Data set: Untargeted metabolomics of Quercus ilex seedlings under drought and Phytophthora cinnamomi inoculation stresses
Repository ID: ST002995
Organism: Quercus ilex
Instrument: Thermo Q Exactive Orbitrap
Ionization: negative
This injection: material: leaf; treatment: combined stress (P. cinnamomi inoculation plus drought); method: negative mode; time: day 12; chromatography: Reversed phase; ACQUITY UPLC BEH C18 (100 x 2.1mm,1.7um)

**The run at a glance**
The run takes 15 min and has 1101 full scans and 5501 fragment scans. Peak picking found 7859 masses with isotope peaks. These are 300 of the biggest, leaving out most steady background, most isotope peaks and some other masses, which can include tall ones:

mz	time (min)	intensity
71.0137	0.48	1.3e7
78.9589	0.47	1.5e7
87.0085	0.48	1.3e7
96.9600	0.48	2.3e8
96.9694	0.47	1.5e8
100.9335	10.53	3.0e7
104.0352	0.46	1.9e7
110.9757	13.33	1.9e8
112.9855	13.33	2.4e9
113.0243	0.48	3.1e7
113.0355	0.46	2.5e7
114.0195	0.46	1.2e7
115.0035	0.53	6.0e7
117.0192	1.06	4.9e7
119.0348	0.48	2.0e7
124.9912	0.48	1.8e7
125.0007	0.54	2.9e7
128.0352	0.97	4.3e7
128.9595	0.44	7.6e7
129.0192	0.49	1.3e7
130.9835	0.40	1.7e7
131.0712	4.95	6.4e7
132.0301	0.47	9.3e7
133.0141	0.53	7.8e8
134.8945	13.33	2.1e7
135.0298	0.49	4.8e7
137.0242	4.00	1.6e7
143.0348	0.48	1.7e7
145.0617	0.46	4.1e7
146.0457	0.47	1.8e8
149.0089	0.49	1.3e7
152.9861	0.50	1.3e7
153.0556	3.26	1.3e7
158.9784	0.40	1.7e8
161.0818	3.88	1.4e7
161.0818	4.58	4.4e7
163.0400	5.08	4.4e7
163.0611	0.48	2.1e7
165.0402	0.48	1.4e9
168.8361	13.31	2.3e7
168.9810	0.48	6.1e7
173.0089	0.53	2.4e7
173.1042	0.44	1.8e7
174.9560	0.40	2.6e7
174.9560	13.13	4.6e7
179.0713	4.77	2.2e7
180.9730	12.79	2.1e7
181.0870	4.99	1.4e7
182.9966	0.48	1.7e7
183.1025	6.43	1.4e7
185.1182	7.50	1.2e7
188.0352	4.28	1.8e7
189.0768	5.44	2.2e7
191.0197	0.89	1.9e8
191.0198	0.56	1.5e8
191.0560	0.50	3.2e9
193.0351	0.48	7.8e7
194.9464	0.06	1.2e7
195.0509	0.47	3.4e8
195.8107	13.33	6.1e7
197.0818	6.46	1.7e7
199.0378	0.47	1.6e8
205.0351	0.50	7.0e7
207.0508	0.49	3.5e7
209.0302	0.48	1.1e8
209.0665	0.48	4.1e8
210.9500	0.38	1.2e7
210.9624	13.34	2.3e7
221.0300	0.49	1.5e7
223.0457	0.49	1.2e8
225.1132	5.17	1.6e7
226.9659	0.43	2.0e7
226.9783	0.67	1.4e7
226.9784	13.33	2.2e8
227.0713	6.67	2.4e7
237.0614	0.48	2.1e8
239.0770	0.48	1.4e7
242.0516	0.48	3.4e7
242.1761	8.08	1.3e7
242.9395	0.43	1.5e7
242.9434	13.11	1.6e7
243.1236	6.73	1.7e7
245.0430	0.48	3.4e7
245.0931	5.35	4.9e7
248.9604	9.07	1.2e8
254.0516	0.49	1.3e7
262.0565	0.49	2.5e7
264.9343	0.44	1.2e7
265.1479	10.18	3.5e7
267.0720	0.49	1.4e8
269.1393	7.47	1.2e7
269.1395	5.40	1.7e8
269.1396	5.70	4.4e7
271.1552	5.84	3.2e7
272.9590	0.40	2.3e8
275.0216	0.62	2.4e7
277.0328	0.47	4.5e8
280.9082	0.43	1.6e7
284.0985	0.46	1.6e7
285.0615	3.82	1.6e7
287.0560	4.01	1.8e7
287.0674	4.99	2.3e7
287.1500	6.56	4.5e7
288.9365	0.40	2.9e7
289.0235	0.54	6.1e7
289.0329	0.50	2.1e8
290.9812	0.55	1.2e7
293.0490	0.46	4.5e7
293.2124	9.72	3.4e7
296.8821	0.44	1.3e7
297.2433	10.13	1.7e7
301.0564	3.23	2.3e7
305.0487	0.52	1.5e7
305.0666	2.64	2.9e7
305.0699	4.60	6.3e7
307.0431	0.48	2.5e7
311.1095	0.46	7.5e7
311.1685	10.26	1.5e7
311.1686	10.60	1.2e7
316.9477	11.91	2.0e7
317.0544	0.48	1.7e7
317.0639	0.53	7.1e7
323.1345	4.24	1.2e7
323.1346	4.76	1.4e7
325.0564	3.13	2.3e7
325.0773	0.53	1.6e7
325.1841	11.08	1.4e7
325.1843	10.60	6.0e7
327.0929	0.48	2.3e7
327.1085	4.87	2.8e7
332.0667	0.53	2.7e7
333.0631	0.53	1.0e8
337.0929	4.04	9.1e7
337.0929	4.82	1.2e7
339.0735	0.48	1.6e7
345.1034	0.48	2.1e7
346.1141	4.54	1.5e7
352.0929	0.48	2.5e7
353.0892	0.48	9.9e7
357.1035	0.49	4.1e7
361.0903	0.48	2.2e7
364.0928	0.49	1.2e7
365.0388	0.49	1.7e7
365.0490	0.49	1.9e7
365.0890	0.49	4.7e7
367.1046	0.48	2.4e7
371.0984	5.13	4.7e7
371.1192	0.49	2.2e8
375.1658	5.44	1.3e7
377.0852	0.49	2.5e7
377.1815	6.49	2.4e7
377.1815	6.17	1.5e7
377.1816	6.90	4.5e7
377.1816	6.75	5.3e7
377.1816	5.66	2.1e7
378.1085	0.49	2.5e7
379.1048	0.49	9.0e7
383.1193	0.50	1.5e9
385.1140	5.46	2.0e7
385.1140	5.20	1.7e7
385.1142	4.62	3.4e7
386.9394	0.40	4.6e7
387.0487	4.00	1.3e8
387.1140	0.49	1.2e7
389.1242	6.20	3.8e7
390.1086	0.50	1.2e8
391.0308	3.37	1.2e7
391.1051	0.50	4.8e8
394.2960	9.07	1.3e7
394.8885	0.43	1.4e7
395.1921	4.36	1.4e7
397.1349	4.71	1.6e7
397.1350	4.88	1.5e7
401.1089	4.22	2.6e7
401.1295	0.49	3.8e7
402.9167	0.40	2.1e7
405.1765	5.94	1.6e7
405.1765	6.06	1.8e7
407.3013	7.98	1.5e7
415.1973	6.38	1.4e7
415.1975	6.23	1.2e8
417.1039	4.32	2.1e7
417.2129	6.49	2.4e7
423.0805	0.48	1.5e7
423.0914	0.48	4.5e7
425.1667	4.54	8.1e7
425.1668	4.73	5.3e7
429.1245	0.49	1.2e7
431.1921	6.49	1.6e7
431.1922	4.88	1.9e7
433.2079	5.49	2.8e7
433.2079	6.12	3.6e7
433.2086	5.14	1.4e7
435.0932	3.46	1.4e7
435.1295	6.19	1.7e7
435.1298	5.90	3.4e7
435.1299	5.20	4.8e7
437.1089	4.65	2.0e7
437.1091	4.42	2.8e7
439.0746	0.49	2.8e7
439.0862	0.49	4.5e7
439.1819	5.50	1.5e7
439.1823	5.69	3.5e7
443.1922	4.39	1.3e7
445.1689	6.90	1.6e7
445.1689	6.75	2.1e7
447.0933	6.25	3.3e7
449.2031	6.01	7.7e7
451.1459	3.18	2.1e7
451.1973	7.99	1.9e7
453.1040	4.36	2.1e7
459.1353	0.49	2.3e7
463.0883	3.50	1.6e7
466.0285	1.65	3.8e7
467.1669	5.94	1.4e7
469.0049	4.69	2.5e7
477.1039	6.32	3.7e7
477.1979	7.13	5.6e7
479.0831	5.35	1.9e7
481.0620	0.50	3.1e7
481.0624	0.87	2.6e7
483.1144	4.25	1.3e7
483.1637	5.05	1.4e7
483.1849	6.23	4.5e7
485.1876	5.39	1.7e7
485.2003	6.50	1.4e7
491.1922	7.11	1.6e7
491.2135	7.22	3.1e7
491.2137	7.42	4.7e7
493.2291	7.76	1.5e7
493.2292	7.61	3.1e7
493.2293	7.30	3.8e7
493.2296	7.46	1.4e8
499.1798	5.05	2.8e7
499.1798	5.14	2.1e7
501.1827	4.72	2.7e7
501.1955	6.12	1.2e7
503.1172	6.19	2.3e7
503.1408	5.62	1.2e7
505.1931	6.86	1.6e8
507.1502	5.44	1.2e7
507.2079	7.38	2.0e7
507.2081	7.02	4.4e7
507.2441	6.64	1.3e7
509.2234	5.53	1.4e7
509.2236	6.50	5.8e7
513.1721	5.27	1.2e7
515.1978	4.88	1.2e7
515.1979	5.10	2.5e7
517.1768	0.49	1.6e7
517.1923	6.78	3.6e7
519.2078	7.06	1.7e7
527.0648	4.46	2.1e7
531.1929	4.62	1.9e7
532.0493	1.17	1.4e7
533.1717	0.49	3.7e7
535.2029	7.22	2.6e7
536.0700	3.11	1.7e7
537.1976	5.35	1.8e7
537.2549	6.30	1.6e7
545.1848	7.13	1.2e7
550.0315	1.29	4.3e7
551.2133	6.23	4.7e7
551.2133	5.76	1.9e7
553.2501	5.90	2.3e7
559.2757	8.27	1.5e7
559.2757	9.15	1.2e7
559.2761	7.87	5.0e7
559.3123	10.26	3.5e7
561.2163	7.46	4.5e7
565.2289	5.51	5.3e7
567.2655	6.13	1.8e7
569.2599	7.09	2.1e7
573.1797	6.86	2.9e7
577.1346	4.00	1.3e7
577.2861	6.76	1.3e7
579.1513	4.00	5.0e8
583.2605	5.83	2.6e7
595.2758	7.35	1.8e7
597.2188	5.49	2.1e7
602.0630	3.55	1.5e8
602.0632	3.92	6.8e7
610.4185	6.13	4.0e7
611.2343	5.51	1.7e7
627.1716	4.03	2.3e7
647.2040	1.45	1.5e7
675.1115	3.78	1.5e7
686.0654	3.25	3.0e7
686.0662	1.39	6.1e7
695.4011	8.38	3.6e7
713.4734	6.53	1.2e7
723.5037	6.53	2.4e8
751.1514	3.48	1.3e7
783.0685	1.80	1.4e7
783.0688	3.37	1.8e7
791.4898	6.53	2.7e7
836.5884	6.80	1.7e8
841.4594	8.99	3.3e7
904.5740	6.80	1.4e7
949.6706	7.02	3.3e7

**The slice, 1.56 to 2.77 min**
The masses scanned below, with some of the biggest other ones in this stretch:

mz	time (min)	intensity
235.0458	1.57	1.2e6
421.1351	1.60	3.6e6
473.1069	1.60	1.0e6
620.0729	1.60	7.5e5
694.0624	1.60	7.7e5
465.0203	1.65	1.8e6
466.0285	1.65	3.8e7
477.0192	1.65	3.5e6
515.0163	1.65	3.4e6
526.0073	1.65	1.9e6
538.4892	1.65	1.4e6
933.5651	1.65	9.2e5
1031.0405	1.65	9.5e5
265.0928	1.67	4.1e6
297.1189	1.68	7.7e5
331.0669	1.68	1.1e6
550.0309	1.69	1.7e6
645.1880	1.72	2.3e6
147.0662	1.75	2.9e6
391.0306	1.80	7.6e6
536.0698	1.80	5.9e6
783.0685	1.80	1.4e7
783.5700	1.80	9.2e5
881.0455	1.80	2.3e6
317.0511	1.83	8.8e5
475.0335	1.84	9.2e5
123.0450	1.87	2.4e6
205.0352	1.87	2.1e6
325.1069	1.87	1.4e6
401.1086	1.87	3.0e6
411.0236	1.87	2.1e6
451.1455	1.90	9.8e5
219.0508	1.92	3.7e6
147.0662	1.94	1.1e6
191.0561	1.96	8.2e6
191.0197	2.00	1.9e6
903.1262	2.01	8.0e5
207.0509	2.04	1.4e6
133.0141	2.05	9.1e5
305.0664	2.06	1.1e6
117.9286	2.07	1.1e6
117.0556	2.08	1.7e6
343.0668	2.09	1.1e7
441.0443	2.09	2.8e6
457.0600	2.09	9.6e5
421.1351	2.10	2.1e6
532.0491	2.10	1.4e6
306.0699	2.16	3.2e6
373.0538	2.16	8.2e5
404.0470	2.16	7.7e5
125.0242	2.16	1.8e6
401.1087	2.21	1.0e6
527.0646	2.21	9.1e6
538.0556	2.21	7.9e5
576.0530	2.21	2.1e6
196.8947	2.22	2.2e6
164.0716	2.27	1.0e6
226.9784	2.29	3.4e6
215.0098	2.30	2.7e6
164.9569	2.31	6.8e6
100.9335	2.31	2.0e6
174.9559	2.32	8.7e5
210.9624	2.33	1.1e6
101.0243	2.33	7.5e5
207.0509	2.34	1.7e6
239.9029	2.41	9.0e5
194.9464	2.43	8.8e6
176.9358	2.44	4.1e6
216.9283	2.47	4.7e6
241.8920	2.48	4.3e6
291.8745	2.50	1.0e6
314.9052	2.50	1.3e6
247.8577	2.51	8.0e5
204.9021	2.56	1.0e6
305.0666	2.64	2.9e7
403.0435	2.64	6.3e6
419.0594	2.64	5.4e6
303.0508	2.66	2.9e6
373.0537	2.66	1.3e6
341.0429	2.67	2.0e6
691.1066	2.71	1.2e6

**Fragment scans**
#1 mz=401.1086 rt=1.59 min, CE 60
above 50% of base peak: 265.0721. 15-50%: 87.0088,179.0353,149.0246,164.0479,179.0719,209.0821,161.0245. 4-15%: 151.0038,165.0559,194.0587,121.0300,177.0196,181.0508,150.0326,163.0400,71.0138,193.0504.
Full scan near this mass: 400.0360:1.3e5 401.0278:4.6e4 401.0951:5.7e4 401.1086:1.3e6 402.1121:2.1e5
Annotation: Best ion formula, uncertain: C17H21O11-.
Peak formulas, by exact mass: 71.0138 = C3H3O2-; 87.0088 = C3H3O3-; 121.0300 = C7H5O2-; 149.0246 = C8H5O3-; 161.0245 = C9H5O3-; 163.0400 = C9H7O3-; 164.0479 = C9H8O3-•; 165.0559 = C9H9O3-; 177.0196 = C9H5O4-; 179.0353 = C9H7O4-; 179.0719 = C10H11O3-; 181.0508 = C9H9O4-; 193.0504 = C10H9O4-; 194.0587 = C10H10O4-•; 209.0821 = C11H13O4- (loss of C6H8O7); 265.0721 = C13H13O6- (loss of C4H8O5)
Chance of each structure for C16H20O9 [M+HCOO]-: COc1cc(C2CC(=O)OC23OCC(O)C(O)C3O)cc(OC)c1O (in silico): 0.09; COc1cc(C=CC(=O)C(=O)C(O)C(O)C(O)CO)cc(OC)c1O (in silico): 0.06; other: 0.85

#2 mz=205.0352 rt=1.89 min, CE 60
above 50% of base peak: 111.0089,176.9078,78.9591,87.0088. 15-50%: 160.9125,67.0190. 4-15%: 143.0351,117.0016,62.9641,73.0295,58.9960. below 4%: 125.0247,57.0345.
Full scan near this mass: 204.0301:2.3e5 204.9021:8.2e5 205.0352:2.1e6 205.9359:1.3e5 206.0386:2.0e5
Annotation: Likely formula C7H10O7 ([M-H]-, ion C7H9O7-).
Peak formulas, by exact mass: 67.0190 = C4H3O- (loss of C3H6O6); 73.0295 = C3H5O2- (loss of C4H4O5); 87.0088 = C3H3O3- (loss of C4H6O4); 111.0089 = C5H3O3- (loss of C2H6O4); 143.0351 = C6H7O4- (loss of CH2O3)
Chance of each structure for C7H10O7 [M-H]-: 2-hydroxy-2-(2-methoxy-2-oxoethyl)butanedioic acid, COC(=O)CC(O)(CC(=O)O)C(=O)O: 0.10; other: 0.90

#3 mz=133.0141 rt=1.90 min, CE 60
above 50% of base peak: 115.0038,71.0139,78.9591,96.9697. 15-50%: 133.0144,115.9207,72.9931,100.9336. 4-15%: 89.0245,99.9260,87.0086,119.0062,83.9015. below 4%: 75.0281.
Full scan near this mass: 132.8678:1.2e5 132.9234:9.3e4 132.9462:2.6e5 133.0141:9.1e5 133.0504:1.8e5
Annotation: Composition C4H5O5-; not identified further.
Peak formulas, by exact mass: 71.0139 = C3H3O2- (loss of CH2O3); 72.9931 = C2HO3- (loss of C2H4O2); 87.0086 = C3H3O3- (loss of CH2O2); 89.0245 = C3H5O3- (loss of CO2); 115.0038 = C4H3O4- (loss of H2O); 133.0144 = C4H5O5- precursor

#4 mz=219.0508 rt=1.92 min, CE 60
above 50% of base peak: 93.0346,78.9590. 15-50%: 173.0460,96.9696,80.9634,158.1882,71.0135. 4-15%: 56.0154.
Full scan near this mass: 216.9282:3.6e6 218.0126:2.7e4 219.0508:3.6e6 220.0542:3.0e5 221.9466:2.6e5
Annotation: Composition C8H11O7-; not identified further.
Peak formulas, by exact mass: 71.0135 = C3H3O2- (loss of C5H8O5); 93.0346 = C6H5O- (loss of C2H6O6); 173.0460 = C7H9O5- (loss of CH2O2)

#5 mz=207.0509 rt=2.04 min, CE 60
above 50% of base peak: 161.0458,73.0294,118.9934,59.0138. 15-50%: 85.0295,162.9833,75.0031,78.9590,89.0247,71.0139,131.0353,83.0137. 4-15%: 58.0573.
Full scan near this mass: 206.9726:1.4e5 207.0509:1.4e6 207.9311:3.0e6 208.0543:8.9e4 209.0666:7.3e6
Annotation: Composition C7H11O7-; not identified further.
Peak formulas, by exact mass: 59.0138 = C2H3O2- (loss of C5H8O5); 71.0139 = C3H3O2- (loss of C4H8O5); 73.0294 = C3H5O2- (loss of C4H6O5); 83.0137 = C4H3O2- (loss of C3H8O5); 85.0295 = C4H5O2- (loss of C3H6O5); 89.0247 = C3H5O3- (loss of C4H6O4); 131.0353 = C5H7O4- (loss of C2H4O3); 161.0458 = C6H9O5- (loss of CH2O2)

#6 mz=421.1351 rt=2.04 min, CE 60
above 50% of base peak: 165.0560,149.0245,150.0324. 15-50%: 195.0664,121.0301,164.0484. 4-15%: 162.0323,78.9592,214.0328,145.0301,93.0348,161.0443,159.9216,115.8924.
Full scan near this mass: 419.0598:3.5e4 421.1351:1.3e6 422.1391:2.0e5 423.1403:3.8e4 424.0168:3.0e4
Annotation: Composition C17H25O12-; not identified further.
Peak formulas, by exact mass: 93.0348 = C6H5O-; 121.0301 = C7H5O2-; 145.0301 = C9H5O2-; 149.0245 = C8H5O3-; 150.0324 = C8H6O3-•; 164.0484 = C9H8O3-•; 165.0560 = C9H9O3-; 195.0664 = C10H11O4-

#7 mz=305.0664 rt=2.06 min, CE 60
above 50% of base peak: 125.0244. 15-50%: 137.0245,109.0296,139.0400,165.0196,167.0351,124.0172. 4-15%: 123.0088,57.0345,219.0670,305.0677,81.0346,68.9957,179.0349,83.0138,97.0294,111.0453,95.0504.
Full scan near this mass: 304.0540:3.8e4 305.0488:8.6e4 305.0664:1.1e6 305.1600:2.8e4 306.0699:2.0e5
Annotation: Likely formula C15H14O7 ([M-H]-, ion C15H13O7-).
Peak formulas, by exact mass: 57.0345 = C3H5O-; 81.0346 = C5H5O-; 83.0138 = C4H3O2-; 95.0504 = C6H7O-; 97.0294 = C5H5O2-; 109.0296 = C6H5O2- (loss of C9H8O5); 111.0453 = C6H7O2- (loss of C9H6O5); 124.0172 = C6H4O3-•; 125.0244 = C6H5O3- (loss of C9H8O4); 137.0245 = C7H5O3- (loss of C8H8O4); 139.0400 = C7H7O3- (loss of C8H6O4); 165.0196 = C8H5O4- (loss of C7H8O3); 167.0351 = C8H7O4- (loss of C7H6O3); 179.0349 = C9H7O4- (loss of C6H6O3); 219.0670 = C12H11O4- (loss of C3H2O3); 305.0677 = C15H13O7- precursor

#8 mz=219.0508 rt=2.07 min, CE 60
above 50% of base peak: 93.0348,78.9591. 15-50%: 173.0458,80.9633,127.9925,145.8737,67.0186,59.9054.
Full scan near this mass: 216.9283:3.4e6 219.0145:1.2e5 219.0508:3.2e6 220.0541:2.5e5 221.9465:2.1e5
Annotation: Composition C8H11O7-; not identified further.
Peak formulas, by exact mass: 67.0186 = C4H3O- (loss of C4H8O6); 93.0348 = C6H5O- (loss of C2H6O6); 173.0458 = C7H9O5- (loss of CH2O2)

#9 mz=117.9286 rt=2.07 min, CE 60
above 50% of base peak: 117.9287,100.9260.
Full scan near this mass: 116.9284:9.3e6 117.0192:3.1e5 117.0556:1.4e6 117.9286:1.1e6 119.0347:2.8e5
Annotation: Likely inorganic or metal-containing ion.

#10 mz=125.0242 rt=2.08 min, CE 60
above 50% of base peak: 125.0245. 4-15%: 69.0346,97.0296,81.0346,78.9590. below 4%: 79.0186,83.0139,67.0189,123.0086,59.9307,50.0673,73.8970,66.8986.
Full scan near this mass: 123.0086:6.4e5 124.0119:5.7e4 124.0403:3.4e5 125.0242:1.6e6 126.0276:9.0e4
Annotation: [M-H]- of C6H6O3. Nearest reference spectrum Pyrogallol, Oc1cccc(O)c1O; the fit is partial, so an isomer is as likely. The spectrum does not separate it from 1,2,4-benzenetriol (Oc1ccc(O)c(O)c1).
Peak formulas, by exact mass: 67.0189 = C4H3O- (loss of C2H2O2); 69.0346 = C4H5O- (loss of C2O2); 79.0186 = C5H3O- (loss of CH2O2); 81.0346 = C5H5O- (loss of CO2); 83.0139 = C4H3O2- (loss of C2H2O); 97.0296 = C5H5O2- (loss of CO); 125.0245 = C6H5O3- precursor

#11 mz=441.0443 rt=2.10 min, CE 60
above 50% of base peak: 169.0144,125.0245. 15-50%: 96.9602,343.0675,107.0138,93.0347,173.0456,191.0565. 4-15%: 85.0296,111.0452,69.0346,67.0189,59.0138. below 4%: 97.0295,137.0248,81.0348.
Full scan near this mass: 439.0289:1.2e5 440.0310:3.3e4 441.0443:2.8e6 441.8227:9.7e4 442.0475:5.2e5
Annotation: Losses from the precursor: H3PO4 to 343.0675. Low-mass fragments fit 173.0456 C7H9O5-, 125.0245 C6H5O3-, 111.0452 C6H7O2-, 93.0347 C6H5O-, 85.0296 C4H5O2-, 69.0346 C4H5O-. Commonly read as 93.0347 (phenolate), though other structures fit. Tentative formulas, best first: C22H14FO7S- 0.08. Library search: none.

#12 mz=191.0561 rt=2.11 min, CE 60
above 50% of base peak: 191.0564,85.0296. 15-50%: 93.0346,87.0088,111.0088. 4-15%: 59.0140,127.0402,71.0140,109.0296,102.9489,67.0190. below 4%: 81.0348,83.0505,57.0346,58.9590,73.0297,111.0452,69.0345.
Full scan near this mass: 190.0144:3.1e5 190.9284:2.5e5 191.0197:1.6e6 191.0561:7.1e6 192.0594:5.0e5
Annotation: Putatively Quinic acid (C7H12O6, [M-H]-): O=C(O)C1(O)CC(O)C(O)C(O)C1.
Peak formulas, by exact mass: 57.0346 = C3H5O- (loss of C4H6O5); 59.0140 = C2H3O2- acetate or sugar cross-ring ion; 67.0190 = C4H3O- (loss of C3H8O5); 69.0345 = C4H5O- (loss of C3H6O5); 71.0140 = C3H3O2- (loss of C4H8O4); 73.0297 = C3H5O2- (loss of C4H6O4); 81.0348 = C5H5O- (loss of C2H6O5); 83.0505 = C5H7O- (loss of C2H4O5); 85.0296 = C4H5O2- (loss of C3H6O4); 87.0088 = C3H3O3- (loss of C4H8O3); 93.0346 = C6H5O-; 109.0296 = C6H5O2-; 111.0452 = C6H7O2- (loss of CH4O4); 127.0402 = C6H7O3- (loss of CH2O2 + H2O); 191.0564 = C7H11O6- precursor

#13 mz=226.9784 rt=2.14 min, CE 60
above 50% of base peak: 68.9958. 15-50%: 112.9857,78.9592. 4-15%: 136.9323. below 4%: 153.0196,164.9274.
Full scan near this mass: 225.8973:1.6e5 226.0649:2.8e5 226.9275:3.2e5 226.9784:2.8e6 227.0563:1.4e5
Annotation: Composition C4HF6O4-; not identified further. Likely class: Carboxylic acids and derivatives.
Peak formulas, by exact mass: 68.9958 = CF3- (loss of C3HF3O4); 112.9857 = C2F3O2- (loss of C2HF3O2)

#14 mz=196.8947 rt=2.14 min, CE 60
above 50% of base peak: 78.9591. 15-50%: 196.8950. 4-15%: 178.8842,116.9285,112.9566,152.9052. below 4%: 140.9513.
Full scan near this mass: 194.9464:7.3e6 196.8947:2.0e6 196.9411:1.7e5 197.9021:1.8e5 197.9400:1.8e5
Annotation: Likely inorganic or metal-containing ion.

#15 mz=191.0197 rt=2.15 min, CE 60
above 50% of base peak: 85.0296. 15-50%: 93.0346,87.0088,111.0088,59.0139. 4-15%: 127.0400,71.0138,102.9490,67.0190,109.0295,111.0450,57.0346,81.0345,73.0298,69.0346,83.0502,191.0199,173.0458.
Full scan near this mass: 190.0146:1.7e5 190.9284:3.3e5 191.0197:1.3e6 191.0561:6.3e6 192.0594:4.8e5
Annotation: Best structure, with high confidence: Citric acid, O=C(O)CC(O)(CC(=O)O)C(=O)O (C6H8O7, [M-H]-). Likely class: Carboxylic acids and derivatives.
Peak formulas, by exact mass: 57.0346 = C3H5O- (loss of C3H2O6); 59.0139 = C2H3O2- acetate or sugar cross-ring ion; 67.0190 = C4H3O- (loss of C2H4O6); 69.0346 = C4H5O- (loss of C2H2O6); 71.0138 = C3H3O2- (loss of C3H4O5); 73.0298 = C3H5O2- (loss of C3H2O5); 85.0296 = C4H5O2- (loss of C2H2O5); 87.0088 = C3H3O3- (loss of C3H4O4); 111.0088 = C5H3O3- (loss of CH4O4); 191.0199 = C6H7O7- precursor
Chance of each structure for C6H8O7 [M-H]-: Citric acid, O=C(O)CC(O)(CC(=O)O)C(=O)O: 0.92; other: 0.08

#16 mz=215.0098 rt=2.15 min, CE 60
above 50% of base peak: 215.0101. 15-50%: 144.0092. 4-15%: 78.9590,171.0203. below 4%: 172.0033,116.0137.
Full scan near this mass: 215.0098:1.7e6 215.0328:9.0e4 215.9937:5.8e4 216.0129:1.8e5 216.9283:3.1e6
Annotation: Likely formula C10H4N2O4 ([M-H]-, ion C10H3N2O4-).
Chance of each structure for C10H4N2O4 [M-H]-: pyrrolo[3,4-f]isoindole-1,3,5,7-tetrone, O=c1[nH]c(=O)c2cc3c(=O)[nH]c(=O)c3cc12: 0.49; pyrrolo[3,4-e]isoindole-1,3,6,8-tetrone, O=c1[nH]c(=O)c2c1ccc1c(=O)[nH]c(=O)c12: 0.11; 3,5-diiminofuro[3,4-f][2]benzofuran-1,7-dione, N=c1oc(=O)c2cc3c(=O)oc(=N)c3cc12: 0.04; other: 0.36

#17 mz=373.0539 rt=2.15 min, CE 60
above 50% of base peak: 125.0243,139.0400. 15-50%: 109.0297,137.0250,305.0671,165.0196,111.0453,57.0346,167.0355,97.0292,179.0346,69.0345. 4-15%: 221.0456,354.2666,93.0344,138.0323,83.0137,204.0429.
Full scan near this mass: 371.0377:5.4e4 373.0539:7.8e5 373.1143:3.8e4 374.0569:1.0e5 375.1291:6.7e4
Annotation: Likely Epigallocatechin, Oc1cc(O)c2c(c1)OC(c1cc(O)c(O)c(O)c1)C(O)C2 (C15H14O7, [M-H+HCOONa]-). Another ion of the same compound would help confirm this.
Peak formulas, by exact mass: 57.0346 = C3H5O-; 69.0345 = C4H5O-; 83.0137 = C4H3O2-; 93.0344 = C6H5O-; 97.0292 = C5H5O2-; 109.0297 = C6H5O2-; 111.0453 = C6H7O2-; 125.0243 = C6H5O3- (*c1cc(O)c(O)c(O)c1); 137.0250 = C7H5O3-; 138.0323 = C7H6O3-•; 139.0400 = C7H7O3-; 165.0196 = C8H5O4-; 167.0355 = C8H7O4-; 179.0346 = C9H7O4- (*C1Oc2cc(O)cc(O)c2CC1O); 204.0429 = C11H8O4-•; 221.0456 = C11H9O5- (loss of C5H5NaO4); 305.0671 = C15H13O7- (loss of CHNaO2)

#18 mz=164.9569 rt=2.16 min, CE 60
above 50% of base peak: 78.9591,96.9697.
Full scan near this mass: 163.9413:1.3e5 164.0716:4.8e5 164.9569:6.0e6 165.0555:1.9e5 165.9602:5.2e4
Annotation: Tentatively dihydroxymethyl dihydrogen phosphate, O=P(O)(O)OC(O)O or a related isomer (CH5O6P, [M+Na-2H]-). Another ion of the same compound would help confirm this.
Peak formulas, by exact mass: 78.9591 = O3P- (loss of CH3NaO3); 96.9697 = H2O4P- (loss of CHNaO2)

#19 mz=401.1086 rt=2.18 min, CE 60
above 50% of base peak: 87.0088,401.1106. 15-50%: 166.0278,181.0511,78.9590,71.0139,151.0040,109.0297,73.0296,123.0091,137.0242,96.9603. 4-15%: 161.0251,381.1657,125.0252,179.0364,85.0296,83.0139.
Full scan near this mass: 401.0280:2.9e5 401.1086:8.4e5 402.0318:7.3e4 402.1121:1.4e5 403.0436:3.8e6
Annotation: Best ion formula, uncertain: C17H21O11-.
Peak formulas, by exact mass: 71.0139 = C3H3O2-; 73.0296 = C3H5O2-; 83.0139 = C4H3O2-; 85.0296 = C4H5O2-; 87.0088 = C3H3O3-; 109.0297 = C6H5O2-; 125.0252 = C6H5O3-; 137.0242 = C7H5O3-; 161.0251 = C9H5O3-; 166.0278 = C8H6O4-•; 181.0511 = C9H9O4-; 401.1106 = C17H21O11- precursor
Chance of each structure for C17H22O11 [M-H]-: COc1cc(C2OC3OC(C(=O)O)C(O)C(O)C3OC2CO)cc(OC)c1O (in silico): 0.06; COc1cc(C2OC3C(OC2CO)OC(C(=O)O)C(O)C3O)cc(OC)c1O (in silico): 0.05; other: 0.89

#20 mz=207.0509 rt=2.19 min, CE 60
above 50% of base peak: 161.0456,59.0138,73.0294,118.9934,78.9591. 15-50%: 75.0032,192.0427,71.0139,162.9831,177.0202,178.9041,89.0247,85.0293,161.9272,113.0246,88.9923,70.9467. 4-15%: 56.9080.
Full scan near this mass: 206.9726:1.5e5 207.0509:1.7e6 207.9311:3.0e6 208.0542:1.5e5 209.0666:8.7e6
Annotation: Composition C7H11O7-; not identified further. Much of the strong signal is not assigned to this ion.

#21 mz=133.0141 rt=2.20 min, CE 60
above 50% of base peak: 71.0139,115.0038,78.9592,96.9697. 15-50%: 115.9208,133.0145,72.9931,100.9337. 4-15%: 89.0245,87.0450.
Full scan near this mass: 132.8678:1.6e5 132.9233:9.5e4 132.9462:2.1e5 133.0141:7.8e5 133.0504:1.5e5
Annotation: Composition C4H5O5-; not identified further.
Peak formulas, by exact mass: 71.0139 = C3H3O2- (loss of CH2O3); 72.9931 = C2HO3- (loss of C2H4O2); 89.0245 = C3H5O3- (loss of CO2); 115.0038 = C4H3O4- (loss of H2O); 133.0145 = C4H5O5- precursor

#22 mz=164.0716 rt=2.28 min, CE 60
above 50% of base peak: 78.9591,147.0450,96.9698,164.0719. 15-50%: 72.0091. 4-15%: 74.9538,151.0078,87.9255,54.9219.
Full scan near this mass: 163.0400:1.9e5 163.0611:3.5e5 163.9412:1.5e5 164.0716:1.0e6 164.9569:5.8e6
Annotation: Composition C9H10NO2-; not identified further. Much of the strong signal is not assigned to this ion.

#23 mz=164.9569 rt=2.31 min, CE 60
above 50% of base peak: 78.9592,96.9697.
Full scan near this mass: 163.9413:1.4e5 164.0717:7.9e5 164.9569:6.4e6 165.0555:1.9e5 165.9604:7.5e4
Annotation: Likely formula CH5O6P ([M+Na-2H]-, ion CH3NaO6P-). Another ion of the same compound would help confirm this.
Peak formulas, by exact mass: 78.9592 = O3P- (loss of CH3NaO3); 96.9697 = H2O4P- (loss of CHNaO2)

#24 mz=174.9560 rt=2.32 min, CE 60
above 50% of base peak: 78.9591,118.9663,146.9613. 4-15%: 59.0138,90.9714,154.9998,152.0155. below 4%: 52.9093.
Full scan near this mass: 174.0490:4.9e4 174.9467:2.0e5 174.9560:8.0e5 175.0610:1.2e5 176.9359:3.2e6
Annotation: Likely inorganic or metal-containing ion.

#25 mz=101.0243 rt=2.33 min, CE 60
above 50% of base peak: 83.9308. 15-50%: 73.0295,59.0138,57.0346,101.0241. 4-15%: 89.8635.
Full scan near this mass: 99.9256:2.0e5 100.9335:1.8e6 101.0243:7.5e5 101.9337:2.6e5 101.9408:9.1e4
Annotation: Composition C4H5O3-; not identified further. The spectrum may be mixed.

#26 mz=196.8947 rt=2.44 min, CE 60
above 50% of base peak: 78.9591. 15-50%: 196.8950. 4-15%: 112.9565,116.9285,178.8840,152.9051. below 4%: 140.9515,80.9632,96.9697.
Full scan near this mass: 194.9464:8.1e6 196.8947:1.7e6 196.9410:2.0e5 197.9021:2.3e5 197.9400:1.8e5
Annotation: Likely inorganic or metal-containing ion.

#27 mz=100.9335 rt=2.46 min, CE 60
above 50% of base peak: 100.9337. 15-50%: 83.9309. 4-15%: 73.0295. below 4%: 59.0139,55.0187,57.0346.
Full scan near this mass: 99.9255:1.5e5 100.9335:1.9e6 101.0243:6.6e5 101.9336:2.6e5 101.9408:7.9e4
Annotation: Formula: undetermined. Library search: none.

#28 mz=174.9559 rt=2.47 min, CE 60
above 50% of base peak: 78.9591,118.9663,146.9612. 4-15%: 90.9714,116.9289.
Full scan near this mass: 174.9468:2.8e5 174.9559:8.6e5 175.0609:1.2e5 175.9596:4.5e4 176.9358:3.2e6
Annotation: Likely inorganic or metal-containing ion.

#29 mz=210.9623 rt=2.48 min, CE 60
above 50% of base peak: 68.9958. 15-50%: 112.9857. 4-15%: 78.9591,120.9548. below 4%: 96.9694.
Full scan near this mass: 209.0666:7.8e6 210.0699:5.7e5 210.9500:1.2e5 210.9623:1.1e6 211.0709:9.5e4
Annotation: Best ion formula, uncertain: C2H5NaO8P-. Another ion of the same compound would help confirm this.
Peak formulas, by exact mass: 68.9958 = CH2NaO2- (loss of CH3O6P); 78.9591 = O3P- (loss of C2H5NaO5); 112.9857 = C2H2NaO4- (loss of H3PO4)

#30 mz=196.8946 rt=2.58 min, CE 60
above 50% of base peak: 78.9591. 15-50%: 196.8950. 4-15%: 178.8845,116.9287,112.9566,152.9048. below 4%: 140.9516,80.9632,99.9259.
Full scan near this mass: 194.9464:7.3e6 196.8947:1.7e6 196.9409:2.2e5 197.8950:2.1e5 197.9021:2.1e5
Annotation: Likely inorganic or metal-containing ion.

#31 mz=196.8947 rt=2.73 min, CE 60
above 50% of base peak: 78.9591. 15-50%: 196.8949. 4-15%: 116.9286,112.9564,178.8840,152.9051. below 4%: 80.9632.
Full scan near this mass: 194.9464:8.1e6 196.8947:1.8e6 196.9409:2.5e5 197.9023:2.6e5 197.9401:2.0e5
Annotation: Likely inorganic or metal-containing ion.

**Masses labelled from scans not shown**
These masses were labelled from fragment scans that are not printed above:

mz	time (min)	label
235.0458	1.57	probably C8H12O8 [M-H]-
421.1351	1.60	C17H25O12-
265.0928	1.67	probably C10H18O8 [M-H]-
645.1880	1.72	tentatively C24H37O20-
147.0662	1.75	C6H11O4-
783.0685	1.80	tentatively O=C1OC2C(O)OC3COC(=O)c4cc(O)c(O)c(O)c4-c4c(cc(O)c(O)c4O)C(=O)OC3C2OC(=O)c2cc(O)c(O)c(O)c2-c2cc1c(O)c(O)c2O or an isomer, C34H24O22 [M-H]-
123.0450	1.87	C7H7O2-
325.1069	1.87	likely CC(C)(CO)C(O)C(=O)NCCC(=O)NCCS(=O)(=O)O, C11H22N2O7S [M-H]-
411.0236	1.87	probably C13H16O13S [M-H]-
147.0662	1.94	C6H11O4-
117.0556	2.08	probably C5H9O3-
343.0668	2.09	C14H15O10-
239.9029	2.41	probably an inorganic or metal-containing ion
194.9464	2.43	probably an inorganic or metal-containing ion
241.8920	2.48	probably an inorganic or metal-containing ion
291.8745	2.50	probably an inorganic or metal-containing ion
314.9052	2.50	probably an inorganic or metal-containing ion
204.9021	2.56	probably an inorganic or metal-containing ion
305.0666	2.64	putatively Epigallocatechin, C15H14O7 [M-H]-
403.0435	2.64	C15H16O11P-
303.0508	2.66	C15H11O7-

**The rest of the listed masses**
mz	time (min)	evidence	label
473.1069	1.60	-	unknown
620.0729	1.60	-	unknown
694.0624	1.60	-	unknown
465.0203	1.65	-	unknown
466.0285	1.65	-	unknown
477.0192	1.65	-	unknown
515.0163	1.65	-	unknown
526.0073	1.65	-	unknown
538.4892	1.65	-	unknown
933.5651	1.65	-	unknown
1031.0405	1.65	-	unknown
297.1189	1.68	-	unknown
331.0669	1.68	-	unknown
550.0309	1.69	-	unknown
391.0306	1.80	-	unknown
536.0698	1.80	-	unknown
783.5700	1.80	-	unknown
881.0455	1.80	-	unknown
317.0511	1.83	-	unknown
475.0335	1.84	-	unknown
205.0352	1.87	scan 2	probably C7H10O7 [M-H]-
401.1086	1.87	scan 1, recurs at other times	tentatively C17H21O11- (perhaps background, or a peak's tail)
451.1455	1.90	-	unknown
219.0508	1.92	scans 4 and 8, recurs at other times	C8H11O7- (perhaps background, or a peak's tail)
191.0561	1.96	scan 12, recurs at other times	putatively Quinic acid, C7H12O6 [M-H]- (perhaps background, or a peak's tail)
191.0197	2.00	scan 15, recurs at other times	Citric acid, C6H8O7 [M-H]- (perhaps background, or a peak's tail)
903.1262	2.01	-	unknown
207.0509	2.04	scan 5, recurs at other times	C7H11O7- (perhaps background, or a peak's tail)
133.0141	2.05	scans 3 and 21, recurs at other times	C4H5O5- (perhaps background, or a peak's tail)
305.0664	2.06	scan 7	probably C15H14O7 [M-H]-
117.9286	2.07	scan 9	probably an inorganic or metal-containing ion
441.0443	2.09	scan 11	unknown
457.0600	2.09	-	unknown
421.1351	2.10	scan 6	C17H25O12-
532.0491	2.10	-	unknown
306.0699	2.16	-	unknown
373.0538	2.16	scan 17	likely Epigallocatechin, C15H14O7 [M-H+HCOONa]-
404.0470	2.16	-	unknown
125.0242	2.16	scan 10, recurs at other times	tentatively Pyrogallol or an isomer, C6H6O3 [M-H]- (perhaps background, or a peak's tail)
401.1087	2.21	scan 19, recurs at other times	tentatively C17H21O11- (perhaps background, or a peak's tail)
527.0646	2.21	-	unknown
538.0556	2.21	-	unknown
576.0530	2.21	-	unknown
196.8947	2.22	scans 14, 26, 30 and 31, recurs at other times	probably an inorganic or metal-containing ion (perhaps background, or a peak's tail)
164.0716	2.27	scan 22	probably C9H10NO2- (the spectrum may be mixed)
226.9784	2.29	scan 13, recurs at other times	C4HF6O4- (perhaps background, or a peak's tail)
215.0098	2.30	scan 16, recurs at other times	probably C10H4N2O4 [M-H]- (perhaps background, or a peak's tail)
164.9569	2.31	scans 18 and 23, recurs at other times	tentatively dihydroxymethyl dihydrogen phosphate or an isomer, CH5O6P [M+Na-2H]- (perhaps background, or a peak's tail)
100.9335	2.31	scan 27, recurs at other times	unknown (perhaps background, or a peak's tail)
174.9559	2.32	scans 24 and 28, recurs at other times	probably an inorganic or metal-containing ion (perhaps background, or a peak's tail)
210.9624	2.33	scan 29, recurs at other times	tentatively C2H5NaO8P- (perhaps background, or a peak's tail)
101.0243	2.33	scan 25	probably C4H5O3- (the spectrum may be mixed)
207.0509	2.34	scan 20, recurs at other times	probably C7H11O7- (the spectrum may be mixed) (perhaps background, or a peak's tail)
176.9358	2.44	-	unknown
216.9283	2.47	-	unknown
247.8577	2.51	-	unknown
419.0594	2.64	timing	probably [M+CF3COO]- of the molecule that gives 305.0666 (putatively Epigallocatechin)
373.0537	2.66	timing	probably [M-H+HCOONa]- of the molecule that gives 305.0666 (putatively Epigallocatechin)
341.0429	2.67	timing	probably [M+Cl]- of the molecule that gives 305.0666 (putatively Epigallocatechin)
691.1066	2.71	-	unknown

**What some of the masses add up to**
- At 2.64 min, 4 masses probably come from one molecule, putatively Epigallocatechin (C15H14O7): 305.0666 [M-H]-, 341.0429 [M+Cl]-, 373.0537 [M-H+HCOONa]- and 419.0594 [M+CF3COO]-.